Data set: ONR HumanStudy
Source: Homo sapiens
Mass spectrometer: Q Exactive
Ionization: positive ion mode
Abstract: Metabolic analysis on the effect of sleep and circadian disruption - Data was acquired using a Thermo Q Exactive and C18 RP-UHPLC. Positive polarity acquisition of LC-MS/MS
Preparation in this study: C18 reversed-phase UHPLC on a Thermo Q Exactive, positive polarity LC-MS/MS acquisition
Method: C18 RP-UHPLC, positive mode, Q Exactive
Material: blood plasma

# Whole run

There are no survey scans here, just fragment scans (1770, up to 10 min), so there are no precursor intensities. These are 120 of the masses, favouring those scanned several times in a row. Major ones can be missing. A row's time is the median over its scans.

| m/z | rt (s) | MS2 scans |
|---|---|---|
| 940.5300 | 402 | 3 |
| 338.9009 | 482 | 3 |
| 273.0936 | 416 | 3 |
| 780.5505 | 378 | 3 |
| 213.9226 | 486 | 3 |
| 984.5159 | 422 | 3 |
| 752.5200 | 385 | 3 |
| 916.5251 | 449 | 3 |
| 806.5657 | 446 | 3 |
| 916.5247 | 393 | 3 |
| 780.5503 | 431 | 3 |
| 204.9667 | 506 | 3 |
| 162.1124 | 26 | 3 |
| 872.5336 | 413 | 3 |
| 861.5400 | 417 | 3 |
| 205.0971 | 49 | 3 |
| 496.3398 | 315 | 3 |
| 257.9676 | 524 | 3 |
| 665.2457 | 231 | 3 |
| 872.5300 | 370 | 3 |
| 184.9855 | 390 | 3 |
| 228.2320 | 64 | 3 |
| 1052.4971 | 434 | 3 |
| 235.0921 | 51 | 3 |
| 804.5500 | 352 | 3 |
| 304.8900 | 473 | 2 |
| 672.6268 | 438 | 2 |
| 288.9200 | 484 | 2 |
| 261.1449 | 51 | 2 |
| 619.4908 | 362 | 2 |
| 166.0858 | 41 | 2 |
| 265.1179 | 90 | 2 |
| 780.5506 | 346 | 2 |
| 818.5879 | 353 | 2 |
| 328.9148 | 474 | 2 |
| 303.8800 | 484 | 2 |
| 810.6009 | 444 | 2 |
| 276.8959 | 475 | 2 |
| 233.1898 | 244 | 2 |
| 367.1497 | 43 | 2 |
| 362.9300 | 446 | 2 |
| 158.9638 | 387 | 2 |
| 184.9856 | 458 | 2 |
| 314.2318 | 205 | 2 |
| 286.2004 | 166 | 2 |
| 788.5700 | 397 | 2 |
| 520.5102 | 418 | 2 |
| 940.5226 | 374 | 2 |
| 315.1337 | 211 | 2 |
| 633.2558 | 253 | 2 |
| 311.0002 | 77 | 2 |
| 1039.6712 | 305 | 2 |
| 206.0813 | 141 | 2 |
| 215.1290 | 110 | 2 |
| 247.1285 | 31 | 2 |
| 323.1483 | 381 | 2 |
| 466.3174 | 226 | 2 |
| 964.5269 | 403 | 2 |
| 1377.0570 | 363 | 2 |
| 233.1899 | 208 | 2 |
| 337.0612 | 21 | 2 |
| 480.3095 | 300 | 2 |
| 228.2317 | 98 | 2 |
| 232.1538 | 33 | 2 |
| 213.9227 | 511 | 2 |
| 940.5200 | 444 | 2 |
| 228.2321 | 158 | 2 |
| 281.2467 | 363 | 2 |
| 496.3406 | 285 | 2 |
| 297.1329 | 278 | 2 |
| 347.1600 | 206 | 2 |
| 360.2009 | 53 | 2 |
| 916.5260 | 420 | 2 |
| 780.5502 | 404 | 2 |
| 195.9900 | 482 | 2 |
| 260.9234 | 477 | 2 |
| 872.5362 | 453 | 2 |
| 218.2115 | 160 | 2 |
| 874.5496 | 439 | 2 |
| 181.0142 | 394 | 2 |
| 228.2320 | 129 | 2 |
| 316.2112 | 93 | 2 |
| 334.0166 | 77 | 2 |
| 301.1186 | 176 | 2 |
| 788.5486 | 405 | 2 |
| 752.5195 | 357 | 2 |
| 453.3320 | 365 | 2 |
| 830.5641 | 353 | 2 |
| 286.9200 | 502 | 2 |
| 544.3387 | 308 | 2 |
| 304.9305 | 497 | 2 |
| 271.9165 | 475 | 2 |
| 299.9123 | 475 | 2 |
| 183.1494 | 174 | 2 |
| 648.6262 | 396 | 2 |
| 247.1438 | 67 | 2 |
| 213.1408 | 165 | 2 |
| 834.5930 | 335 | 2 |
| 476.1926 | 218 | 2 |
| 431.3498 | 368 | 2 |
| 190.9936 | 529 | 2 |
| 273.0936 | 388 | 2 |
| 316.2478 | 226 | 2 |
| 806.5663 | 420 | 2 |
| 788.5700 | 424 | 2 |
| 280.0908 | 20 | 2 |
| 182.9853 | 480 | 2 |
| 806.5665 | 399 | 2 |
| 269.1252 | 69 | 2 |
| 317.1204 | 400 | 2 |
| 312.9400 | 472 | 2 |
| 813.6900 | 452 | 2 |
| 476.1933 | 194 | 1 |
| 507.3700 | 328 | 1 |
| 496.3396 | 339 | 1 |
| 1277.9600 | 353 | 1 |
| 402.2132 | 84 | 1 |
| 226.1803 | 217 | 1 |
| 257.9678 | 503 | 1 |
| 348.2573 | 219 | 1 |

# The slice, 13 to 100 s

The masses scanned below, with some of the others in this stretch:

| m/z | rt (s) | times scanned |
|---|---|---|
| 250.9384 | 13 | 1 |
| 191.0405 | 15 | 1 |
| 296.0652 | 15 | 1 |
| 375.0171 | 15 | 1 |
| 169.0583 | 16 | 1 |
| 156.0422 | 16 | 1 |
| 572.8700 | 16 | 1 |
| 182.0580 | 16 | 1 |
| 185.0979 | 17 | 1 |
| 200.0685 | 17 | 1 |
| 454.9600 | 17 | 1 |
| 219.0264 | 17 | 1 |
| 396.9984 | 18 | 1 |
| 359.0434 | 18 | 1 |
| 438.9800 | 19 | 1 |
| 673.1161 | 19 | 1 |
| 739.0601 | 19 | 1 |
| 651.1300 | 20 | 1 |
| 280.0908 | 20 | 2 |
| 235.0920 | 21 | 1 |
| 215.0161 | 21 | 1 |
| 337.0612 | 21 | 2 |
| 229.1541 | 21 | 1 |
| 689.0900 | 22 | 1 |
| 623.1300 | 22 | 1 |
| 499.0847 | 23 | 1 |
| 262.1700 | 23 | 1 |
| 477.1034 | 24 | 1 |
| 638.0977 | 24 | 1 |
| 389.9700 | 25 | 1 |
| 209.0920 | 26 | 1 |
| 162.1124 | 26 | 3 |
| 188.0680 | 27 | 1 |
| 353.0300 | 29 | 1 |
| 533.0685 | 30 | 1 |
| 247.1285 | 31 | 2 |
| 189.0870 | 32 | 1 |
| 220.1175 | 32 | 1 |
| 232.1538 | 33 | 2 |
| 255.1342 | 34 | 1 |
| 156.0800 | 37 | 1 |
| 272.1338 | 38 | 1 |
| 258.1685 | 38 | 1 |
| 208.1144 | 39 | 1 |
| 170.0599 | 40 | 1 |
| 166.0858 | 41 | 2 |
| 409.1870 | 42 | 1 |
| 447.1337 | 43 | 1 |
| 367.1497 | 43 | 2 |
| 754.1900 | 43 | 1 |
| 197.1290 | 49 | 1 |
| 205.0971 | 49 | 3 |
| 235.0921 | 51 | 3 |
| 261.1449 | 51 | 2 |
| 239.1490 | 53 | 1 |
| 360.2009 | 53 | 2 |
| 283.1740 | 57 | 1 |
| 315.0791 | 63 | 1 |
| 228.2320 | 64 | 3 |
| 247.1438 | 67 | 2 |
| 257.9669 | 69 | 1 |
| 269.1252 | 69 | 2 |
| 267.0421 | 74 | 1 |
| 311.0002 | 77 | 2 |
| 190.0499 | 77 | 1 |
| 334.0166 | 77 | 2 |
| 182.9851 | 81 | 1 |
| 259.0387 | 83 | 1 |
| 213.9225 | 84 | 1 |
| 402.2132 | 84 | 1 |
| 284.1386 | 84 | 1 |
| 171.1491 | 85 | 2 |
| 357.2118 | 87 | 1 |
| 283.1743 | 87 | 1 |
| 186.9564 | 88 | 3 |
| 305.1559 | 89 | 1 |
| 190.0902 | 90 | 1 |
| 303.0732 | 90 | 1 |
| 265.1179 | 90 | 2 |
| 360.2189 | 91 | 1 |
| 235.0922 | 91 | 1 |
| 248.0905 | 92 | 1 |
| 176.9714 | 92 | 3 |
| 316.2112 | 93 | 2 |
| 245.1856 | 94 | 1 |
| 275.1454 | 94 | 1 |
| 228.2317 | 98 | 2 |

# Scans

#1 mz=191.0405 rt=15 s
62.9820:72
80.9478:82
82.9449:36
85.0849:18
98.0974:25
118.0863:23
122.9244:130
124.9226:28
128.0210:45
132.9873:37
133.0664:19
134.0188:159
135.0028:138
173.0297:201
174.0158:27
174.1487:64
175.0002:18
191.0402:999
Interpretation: Neutral losses: H2O to 173.0297.

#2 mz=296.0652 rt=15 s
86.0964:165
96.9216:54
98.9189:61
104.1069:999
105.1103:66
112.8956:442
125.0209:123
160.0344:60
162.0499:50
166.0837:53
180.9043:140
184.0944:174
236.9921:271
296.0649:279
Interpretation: Best ion formula, uncertain: C8H20KNO6P+. This ion alone may not settle the call.
Peaks:
  86.0964: C5H12N+
  104.1069: C5H14NO+ (C3H6KO5P lost)
  236.9921: C5H11KO6P+ (C3H9N lost)
  296.0649: C8H20KNO6P+ precursor

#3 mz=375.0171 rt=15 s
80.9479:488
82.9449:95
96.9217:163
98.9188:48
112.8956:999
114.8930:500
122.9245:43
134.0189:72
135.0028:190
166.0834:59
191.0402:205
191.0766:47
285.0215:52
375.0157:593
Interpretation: Reads as inorganic or metal-containing ion.

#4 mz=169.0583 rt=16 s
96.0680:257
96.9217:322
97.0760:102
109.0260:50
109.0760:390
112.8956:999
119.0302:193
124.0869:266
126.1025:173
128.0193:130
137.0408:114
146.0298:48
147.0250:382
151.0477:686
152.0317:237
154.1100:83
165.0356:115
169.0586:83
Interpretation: The ion is C5H10N2NaO3+. Some main peaks are unassigned, so the spectrum may be mixed.

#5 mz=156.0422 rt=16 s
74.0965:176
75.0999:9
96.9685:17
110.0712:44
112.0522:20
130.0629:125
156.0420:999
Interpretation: Neutral losses: CO2 to 112.0522.

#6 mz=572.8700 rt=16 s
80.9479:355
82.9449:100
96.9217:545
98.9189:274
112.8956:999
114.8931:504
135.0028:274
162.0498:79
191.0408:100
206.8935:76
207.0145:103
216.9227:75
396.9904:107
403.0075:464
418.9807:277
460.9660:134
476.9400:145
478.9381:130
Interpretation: Reads as inorganic or metal-containing ion.

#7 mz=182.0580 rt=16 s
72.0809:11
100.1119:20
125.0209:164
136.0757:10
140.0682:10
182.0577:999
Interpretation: Small ions: 72.0809 C4H10N+.

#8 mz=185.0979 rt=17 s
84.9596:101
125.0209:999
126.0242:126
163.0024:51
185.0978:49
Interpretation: Ion C7H15NNaO3+, likely [M+Na]+ of C7H15NO3; structure open. What was isolated is the M+1 isotope of that ion.

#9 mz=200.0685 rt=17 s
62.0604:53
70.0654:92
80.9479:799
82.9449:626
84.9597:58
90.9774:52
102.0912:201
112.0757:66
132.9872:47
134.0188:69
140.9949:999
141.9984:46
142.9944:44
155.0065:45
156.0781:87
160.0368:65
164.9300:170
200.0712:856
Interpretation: Neutral losses: C3H9N to 140.9949, H3PO4 to 102.0912. Small ions: 70.0654 C4H8N+, 62.0604 C2H8NO+.

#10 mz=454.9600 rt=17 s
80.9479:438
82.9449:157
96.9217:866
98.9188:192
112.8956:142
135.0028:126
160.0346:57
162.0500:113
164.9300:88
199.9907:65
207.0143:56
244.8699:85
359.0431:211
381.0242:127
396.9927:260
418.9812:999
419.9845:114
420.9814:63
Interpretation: Reads as inorganic or metal-containing ion.

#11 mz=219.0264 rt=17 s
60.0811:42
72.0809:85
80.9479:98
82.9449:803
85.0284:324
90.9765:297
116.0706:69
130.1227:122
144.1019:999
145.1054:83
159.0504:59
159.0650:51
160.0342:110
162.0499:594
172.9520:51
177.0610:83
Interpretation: Small ions: 85.0284 C4H5O2+.

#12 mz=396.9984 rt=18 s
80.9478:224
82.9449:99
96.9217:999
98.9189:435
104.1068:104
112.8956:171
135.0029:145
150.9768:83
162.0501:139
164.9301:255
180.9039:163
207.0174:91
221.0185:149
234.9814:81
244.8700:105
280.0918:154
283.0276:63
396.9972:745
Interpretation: Reads as inorganic or metal-containing ion. This scan alone may not settle the call.

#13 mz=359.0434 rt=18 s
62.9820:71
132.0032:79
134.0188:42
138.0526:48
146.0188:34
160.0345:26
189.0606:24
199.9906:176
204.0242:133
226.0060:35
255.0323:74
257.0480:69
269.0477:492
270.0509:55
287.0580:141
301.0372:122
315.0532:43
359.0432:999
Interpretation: Ranked ion formulas (unconfirmed): C15H11N4O5S+, score 0.16.

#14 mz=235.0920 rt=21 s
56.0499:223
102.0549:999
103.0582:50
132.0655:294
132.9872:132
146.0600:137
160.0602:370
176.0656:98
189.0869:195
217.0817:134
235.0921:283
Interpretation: Likely Ethylenediaminetriacetic acid, O=C(O)CNCCN(CC(=O)O)CC(=O)O (C8H14N2O6, [M+H]+). Class: Carboxylic acids and derivatives.
Candidates for C8H14N2O6 [M+H]+, with the chance of each:
  Ethylenediaminetriacetic acid, O=C(O)CNCCN(CC(=O)O)CC(=O)O: 0.70
  something else: 0.30
Peaks:
  56.0499: C3H6N+ (C5H9NO6 lost)
  102.0549: C4H8NO2+ (*CCNCC(=O)O)
  132.0655: C5H10NO3+ (C3H5NO3 lost)
  132.9872: C2HN2O5+ (C6H14O lost)
  160.0602: C6H10NO4+ (*CCN(CC(=O)O)CC(=O)O)
  189.0869: C7H13N2O4+ (CH2O2 lost)
  217.0817: C8H13N2O5+ (H2O lost)
  235.0921: C8H15N2O6+ precursor

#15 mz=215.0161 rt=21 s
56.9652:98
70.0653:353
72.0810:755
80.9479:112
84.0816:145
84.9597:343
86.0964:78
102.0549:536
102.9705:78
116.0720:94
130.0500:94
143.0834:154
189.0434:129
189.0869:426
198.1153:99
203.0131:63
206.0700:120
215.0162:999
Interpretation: Unassigned.

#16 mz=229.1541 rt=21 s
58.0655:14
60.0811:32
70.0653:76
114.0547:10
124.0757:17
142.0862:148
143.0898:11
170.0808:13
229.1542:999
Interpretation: Likely Tmap, CC(C(=O)N1CCCC1C(=O)[O-])[N+](C)(C)C (C11H21N2O3, [M]+). Class: Carboxylic acids and derivatives.
Candidates for C11H20N2O3 [M]+, with the chance of each:
  Tmap, CC(C(=O)N1CCCC1C(=O)[O-])[N+](C)(C)C: 0.71
  something else: 0.29
Peaks:
  58.0655: C3H8N+ (C8H13NO3 lost)
  60.0811: C3H10N+ protonated trimethylamine
  70.0653: C4H8N+ pyrrolinium (proline/pyrrolidine immonium)
  114.0547: C5H8NO2+ (C6H13NO lost)
  124.0757: C7H10NO+ (C4H11NO2 lost)
  142.0862: C7H12NO2+ (C4H9NO lost)
  170.0808: C8H12NO3+ (C3H9N lost)
  229.1542: C11H21N2O3+ precursor

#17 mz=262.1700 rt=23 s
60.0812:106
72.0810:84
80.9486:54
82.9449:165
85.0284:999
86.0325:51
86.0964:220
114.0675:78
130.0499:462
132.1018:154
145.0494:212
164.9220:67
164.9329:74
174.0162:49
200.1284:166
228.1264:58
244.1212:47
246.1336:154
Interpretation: Small ions: 86.0964 C5H12N+, 72.0810 C4H10N+, 60.0812 C3H10N+.

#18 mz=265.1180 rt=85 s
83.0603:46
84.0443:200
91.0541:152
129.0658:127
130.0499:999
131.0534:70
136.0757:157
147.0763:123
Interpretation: [M+H]+, C13H16N2O4, NC(=O)CCC(NC(=O)Cc1ccccc1)C(=O)O, Phenylacetylglutamine [level 2]. Belongs to Organic acids and derivatives / Carboxylic acids and derivatives.
Peaks:
  83.0603: C4H7N2+ (C9H10O4 lost)
  84.0443: C4H6NO+ (C9H11NO3 lost)
  91.0541: C7H7+ benzyl/tropylium
  129.0658: C5H9N2O2+ (C8H8O2 lost)
  130.0499: C5H8NO3+ (*C(CCC(N)=O)C(=O)O)
  136.0757: C8H10NO+ (*NC(=O)Cc1ccccc1)
  147.0763: C5H11N2O3+ (*NC(CCC(N)=O)C(=O)O)

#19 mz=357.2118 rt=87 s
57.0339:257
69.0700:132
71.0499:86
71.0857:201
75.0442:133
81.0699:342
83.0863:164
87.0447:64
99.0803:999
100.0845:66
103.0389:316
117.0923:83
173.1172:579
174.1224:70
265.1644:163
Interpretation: [M+H]+ of C15H32O9; best candidate, uncertain: CCC(COCC(O)CO)(COCC(O)CO)COCC(O)CO. Class: Glycerolipids.
Candidates for C15H32O9 [M+H]+, with the chance of each:
  CCC(COCC(O)CO)(COCC(O)CO)COCC(O)CO: 0.54
  3-[5,6-bis(2,3-dihydroxypropoxy)hexoxy]propane-1,2-diol, OCC(O)COCCCCC(COCC(O)CO)OCC(O)CO: 0.04
  CCC(COC(CO)CO)(COC(CO)CO)COC(CO)CO (in silico): 0.04
  something else: 0.38
Peaks:
  57.0339: C3H5O+
  69.0700: C5H9+
  71.0499: C4H7O+
  71.0857: C5H11+
  75.0442: C3H7O2+
  81.0699: C6H9+
  83.0863: C6H11+
  87.0447: C4H7O2+
  99.0803: C6H11O+
  103.0389: C4H7O3+
  173.1172: C9H17O3+
  265.1644: C12H25O6+ (C3H8O3 lost)

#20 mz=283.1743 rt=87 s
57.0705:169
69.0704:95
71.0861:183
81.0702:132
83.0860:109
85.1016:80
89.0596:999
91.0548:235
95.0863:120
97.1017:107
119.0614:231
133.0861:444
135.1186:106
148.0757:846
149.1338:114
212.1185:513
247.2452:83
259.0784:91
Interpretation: Likely Hexaethylene glycol, OCCOCCOCCOCCOCCOCCO (C12H26O7, [M+H]+). This scan alone may not settle the call.
Candidates for C12H26O7 [M+H]+, with the chance of each:
  Hexaethylene glycol, OCCOCCOCCOCCOCCOCCO: 0.78
  something else: 0.22
Peaks:
  57.0705: C4H9+
  69.0704: C5H9+
  71.0861: C5H11+
  81.0702: C6H9+
  83.0860: C6H11+
  85.1016: C6H13+ (C6H14O7 lost)
  89.0596: C4H9O2+ (*CCOCCO)
  91.0548: C7H7+
  95.0863: C7H11+
  97.1017: C7H13+
  133.0861: C6H13O3+ (*CCOCCOCCO)

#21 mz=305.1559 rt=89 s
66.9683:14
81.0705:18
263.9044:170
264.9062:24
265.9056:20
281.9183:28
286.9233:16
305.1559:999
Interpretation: Appears at about the same time as scan 20, and the two masses fit one molecule, C12H26O7, as [M+H]+ there and [M+Na]+ here. So this ion is probably C12H26NaO7+.

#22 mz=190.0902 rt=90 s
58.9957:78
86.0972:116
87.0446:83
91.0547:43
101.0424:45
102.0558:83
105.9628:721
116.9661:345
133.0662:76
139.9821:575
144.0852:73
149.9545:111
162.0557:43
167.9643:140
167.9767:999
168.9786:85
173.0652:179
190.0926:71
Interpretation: Ion C8H16NO2S+, likely [M+H]+ of C8H15NO2S; structure open. Some main peaks are unassigned, so the spectrum may be mixed.

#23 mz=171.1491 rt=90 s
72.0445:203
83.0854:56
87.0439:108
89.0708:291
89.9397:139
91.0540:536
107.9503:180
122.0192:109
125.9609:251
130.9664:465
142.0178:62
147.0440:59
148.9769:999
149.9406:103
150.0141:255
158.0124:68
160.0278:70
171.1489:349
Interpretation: The ion is C9H19N2O+. Some main peaks are unassigned, so the spectrum may be mixed.

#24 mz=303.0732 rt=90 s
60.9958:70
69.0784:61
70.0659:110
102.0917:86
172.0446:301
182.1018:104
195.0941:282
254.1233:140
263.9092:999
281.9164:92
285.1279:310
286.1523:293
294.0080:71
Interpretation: Appears at about the same time as scan 18, and together they fit one molecule, C13H16N2O4, as [M+H]+ there and [M+K]+ here. That would make the ion C13H16KN2O4+.

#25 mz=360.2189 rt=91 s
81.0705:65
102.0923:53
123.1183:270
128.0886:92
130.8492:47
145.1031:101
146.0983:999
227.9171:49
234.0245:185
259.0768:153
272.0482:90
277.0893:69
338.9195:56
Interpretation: Small ions: 102.0923 C5H12NO+, 81.0705 C6H9+.

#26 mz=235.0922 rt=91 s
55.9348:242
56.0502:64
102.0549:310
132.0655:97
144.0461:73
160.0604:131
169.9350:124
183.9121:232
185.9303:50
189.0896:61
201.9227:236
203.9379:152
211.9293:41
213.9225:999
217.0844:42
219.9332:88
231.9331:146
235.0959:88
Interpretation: Best ion formula, uncertain: C11H16NaO4+. This scan alone may not settle the call. Some main peaks are unassigned, so the spectrum may be mixed.

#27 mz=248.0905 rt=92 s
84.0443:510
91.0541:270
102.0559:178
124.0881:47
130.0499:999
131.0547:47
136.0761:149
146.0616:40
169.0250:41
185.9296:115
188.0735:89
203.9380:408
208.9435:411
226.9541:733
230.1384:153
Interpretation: Best ion formula, uncertain: C13H14NO4+. Class: Carboxylic acids and derivatives.
Peaks:
  84.0443: C4H6NO+ (C9H8O3 lost)
  91.0541: C7H7+ (C6H7NO4 lost)
  102.0559: C4H8NO2+ (C9H6O2 lost)
  130.0499: C5H8NO3+ (C8H6O lost)
  136.0761: C8H10NO+ (C5H4O3 lost)

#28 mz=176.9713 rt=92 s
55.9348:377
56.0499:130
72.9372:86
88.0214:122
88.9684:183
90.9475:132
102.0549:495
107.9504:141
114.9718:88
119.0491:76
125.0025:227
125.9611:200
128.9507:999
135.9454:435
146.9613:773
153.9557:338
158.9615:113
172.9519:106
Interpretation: Reads as inorganic or metal-containing ion.

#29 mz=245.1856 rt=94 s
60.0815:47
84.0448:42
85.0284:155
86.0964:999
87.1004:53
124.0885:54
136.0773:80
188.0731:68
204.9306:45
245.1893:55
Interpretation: Tentatively Leucylleucine, CC(C)CC(N)C(=O)NC(CC(C)C)C(=O)O or a related isomer (C12H24N2O3, [M+H]+). Class: Carboxylic acids and derivatives.
Peaks:
  60.0815: C3H10N+ (C9H15NO3 lost)
  84.0448: C4H6NO+ (C8H19NO2 lost)
  85.0284: C4H5O2+ (C8H20N2O lost)
  86.0964: C5H12N+ (C7H13NO3 lost)

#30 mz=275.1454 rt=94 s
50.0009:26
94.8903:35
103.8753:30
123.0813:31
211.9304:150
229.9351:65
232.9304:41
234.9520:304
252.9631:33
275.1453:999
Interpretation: Reads as inorganic or metal-containing ion. This scan alone may not settle the call.

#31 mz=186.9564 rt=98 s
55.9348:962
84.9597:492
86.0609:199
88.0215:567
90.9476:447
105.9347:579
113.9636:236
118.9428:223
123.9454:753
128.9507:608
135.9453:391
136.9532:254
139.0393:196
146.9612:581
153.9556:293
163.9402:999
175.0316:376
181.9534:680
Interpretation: Reads as inorganic or metal-containing ion.

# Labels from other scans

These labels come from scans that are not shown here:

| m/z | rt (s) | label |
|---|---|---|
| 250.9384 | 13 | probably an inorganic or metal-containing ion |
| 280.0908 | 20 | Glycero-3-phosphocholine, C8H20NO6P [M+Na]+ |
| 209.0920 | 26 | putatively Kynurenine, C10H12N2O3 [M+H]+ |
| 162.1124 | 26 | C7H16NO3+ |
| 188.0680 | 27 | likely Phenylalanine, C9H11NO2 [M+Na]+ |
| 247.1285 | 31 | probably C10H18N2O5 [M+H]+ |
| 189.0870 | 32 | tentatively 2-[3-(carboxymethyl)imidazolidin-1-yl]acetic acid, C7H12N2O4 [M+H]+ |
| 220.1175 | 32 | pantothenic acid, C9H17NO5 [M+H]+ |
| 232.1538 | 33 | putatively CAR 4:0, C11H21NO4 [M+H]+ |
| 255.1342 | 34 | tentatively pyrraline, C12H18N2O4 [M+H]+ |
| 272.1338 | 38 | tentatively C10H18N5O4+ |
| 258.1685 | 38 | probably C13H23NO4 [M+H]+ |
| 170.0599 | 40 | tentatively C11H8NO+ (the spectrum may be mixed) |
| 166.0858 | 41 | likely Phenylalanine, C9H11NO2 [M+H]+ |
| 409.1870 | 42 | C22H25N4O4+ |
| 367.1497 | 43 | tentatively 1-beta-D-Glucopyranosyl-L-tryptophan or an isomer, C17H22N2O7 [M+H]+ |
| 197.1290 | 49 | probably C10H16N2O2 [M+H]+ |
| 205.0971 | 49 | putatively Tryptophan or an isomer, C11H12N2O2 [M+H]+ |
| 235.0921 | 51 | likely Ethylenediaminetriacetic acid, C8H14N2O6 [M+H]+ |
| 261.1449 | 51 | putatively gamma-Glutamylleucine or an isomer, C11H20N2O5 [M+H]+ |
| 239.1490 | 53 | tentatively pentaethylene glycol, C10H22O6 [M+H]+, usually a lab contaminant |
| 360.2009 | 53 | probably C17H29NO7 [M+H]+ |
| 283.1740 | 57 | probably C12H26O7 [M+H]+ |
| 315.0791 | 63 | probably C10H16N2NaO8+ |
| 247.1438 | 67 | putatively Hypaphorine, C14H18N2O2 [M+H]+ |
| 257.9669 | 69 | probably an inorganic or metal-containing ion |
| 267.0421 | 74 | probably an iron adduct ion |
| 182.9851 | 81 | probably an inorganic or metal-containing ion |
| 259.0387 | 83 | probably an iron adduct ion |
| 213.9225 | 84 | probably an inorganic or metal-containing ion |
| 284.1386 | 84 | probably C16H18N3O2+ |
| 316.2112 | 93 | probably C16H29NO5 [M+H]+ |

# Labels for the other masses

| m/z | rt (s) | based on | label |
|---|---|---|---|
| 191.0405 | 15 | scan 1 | unlabelled |
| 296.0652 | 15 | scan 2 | tentatively C8H20KNO6P+ |
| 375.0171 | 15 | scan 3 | probably an inorganic or metal-containing ion |
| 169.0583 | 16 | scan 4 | probably C5H10N2NaO3+ (the spectrum may be mixed) |
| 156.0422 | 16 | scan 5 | unlabelled |
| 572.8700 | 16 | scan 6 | probably an inorganic or metal-containing ion |
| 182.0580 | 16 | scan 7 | unlabelled |
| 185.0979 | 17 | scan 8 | perhaps an isotope peak of C7H15NNaO3+ |
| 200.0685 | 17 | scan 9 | unlabelled |
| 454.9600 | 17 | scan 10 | probably an inorganic or metal-containing ion |
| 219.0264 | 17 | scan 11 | unlabelled |
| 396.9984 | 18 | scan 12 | probably an inorganic or metal-containing ion |
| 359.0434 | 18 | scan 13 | unlabelled |
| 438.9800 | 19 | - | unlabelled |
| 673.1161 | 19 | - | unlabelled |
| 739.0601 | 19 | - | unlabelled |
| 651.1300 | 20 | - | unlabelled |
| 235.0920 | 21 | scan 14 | likely Ethylenediaminetriacetic acid, C8H14N2O6 [M+H]+ |
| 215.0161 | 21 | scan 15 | unlabelled |
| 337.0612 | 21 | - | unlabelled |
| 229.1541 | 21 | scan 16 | likely Tmap, C11H21N2O3 [M]+ |
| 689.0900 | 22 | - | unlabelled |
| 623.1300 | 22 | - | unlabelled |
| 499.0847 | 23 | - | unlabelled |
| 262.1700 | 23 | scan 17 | unlabelled |
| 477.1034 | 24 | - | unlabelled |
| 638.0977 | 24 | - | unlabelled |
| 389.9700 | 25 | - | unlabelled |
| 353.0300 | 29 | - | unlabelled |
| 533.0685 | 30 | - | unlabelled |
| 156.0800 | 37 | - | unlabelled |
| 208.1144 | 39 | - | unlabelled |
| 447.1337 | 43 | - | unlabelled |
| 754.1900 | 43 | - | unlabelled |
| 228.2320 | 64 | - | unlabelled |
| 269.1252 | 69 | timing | probably [M+Na]+ of the molecule that gives 247.1438 (putatively Hypaphorine) |
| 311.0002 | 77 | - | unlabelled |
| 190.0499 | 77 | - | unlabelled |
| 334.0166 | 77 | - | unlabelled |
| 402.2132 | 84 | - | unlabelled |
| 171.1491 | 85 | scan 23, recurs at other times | probably C9H19N2O+ (the spectrum may be mixed) (perhaps background, or a peak's tail) |
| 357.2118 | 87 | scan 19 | tentatively CCC(COCC(O)CO)(COCC(O)CO)COCC(O)CO, C15H32O9 [M+H]+, usually a lab contaminant |
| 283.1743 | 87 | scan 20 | likely Hexaethylene glycol, C12H26O7 [M+H]+, usually a lab contaminant |
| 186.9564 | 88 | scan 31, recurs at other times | probably an inorganic or metal-containing ion (perhaps background, or a peak's tail) |
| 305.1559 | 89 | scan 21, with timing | probably [M+Na]+ of the molecule that gives 283.1743 (likely Hexaethylene glycol), usually a lab contaminant |
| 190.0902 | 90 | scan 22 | probably C8H15NO2S [M+H]+ (the spectrum may be mixed) |
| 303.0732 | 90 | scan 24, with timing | probably [M+K]+ of the molecule that gives 265.1179 (putatively Phenylacetylglutamine) |
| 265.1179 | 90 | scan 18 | putatively Phenylacetylglutamine, C13H16N2O4 [M+H]+ |
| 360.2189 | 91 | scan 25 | unlabelled |
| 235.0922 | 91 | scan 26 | tentatively C11H16NaO4+ (the spectrum may be mixed) |
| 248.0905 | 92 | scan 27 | tentatively C13H14NO4+ |
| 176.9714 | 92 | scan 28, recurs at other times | probably an inorganic or metal-containing ion (perhaps background, or a peak's tail) |
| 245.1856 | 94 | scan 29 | tentatively Leucylleucine or an isomer, C12H24N2O3 [M+H]+ |
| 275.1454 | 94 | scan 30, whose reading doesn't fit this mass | unlabelled |
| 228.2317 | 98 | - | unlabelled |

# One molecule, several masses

- At 67 s, 2 masses probably come from one molecule, putatively Hypaphorine (C14H18N2O2): 247.1438 [M+H]+ and 269.1252 [M+Na]+.
- At 87 s, 2 masses probably come from one molecule, likely Hexaethylene glycol (C12H26O7), usually a lab contaminant: 283.1743 [M+H]+ and 305.1559 [M+Na]+.
- At 90 s, 2 masses probably come from one molecule, putatively Phenylacetylglutamine (C13H16N2O4): 265.1179 [M+H]+ and 303.0732 [M+K]+.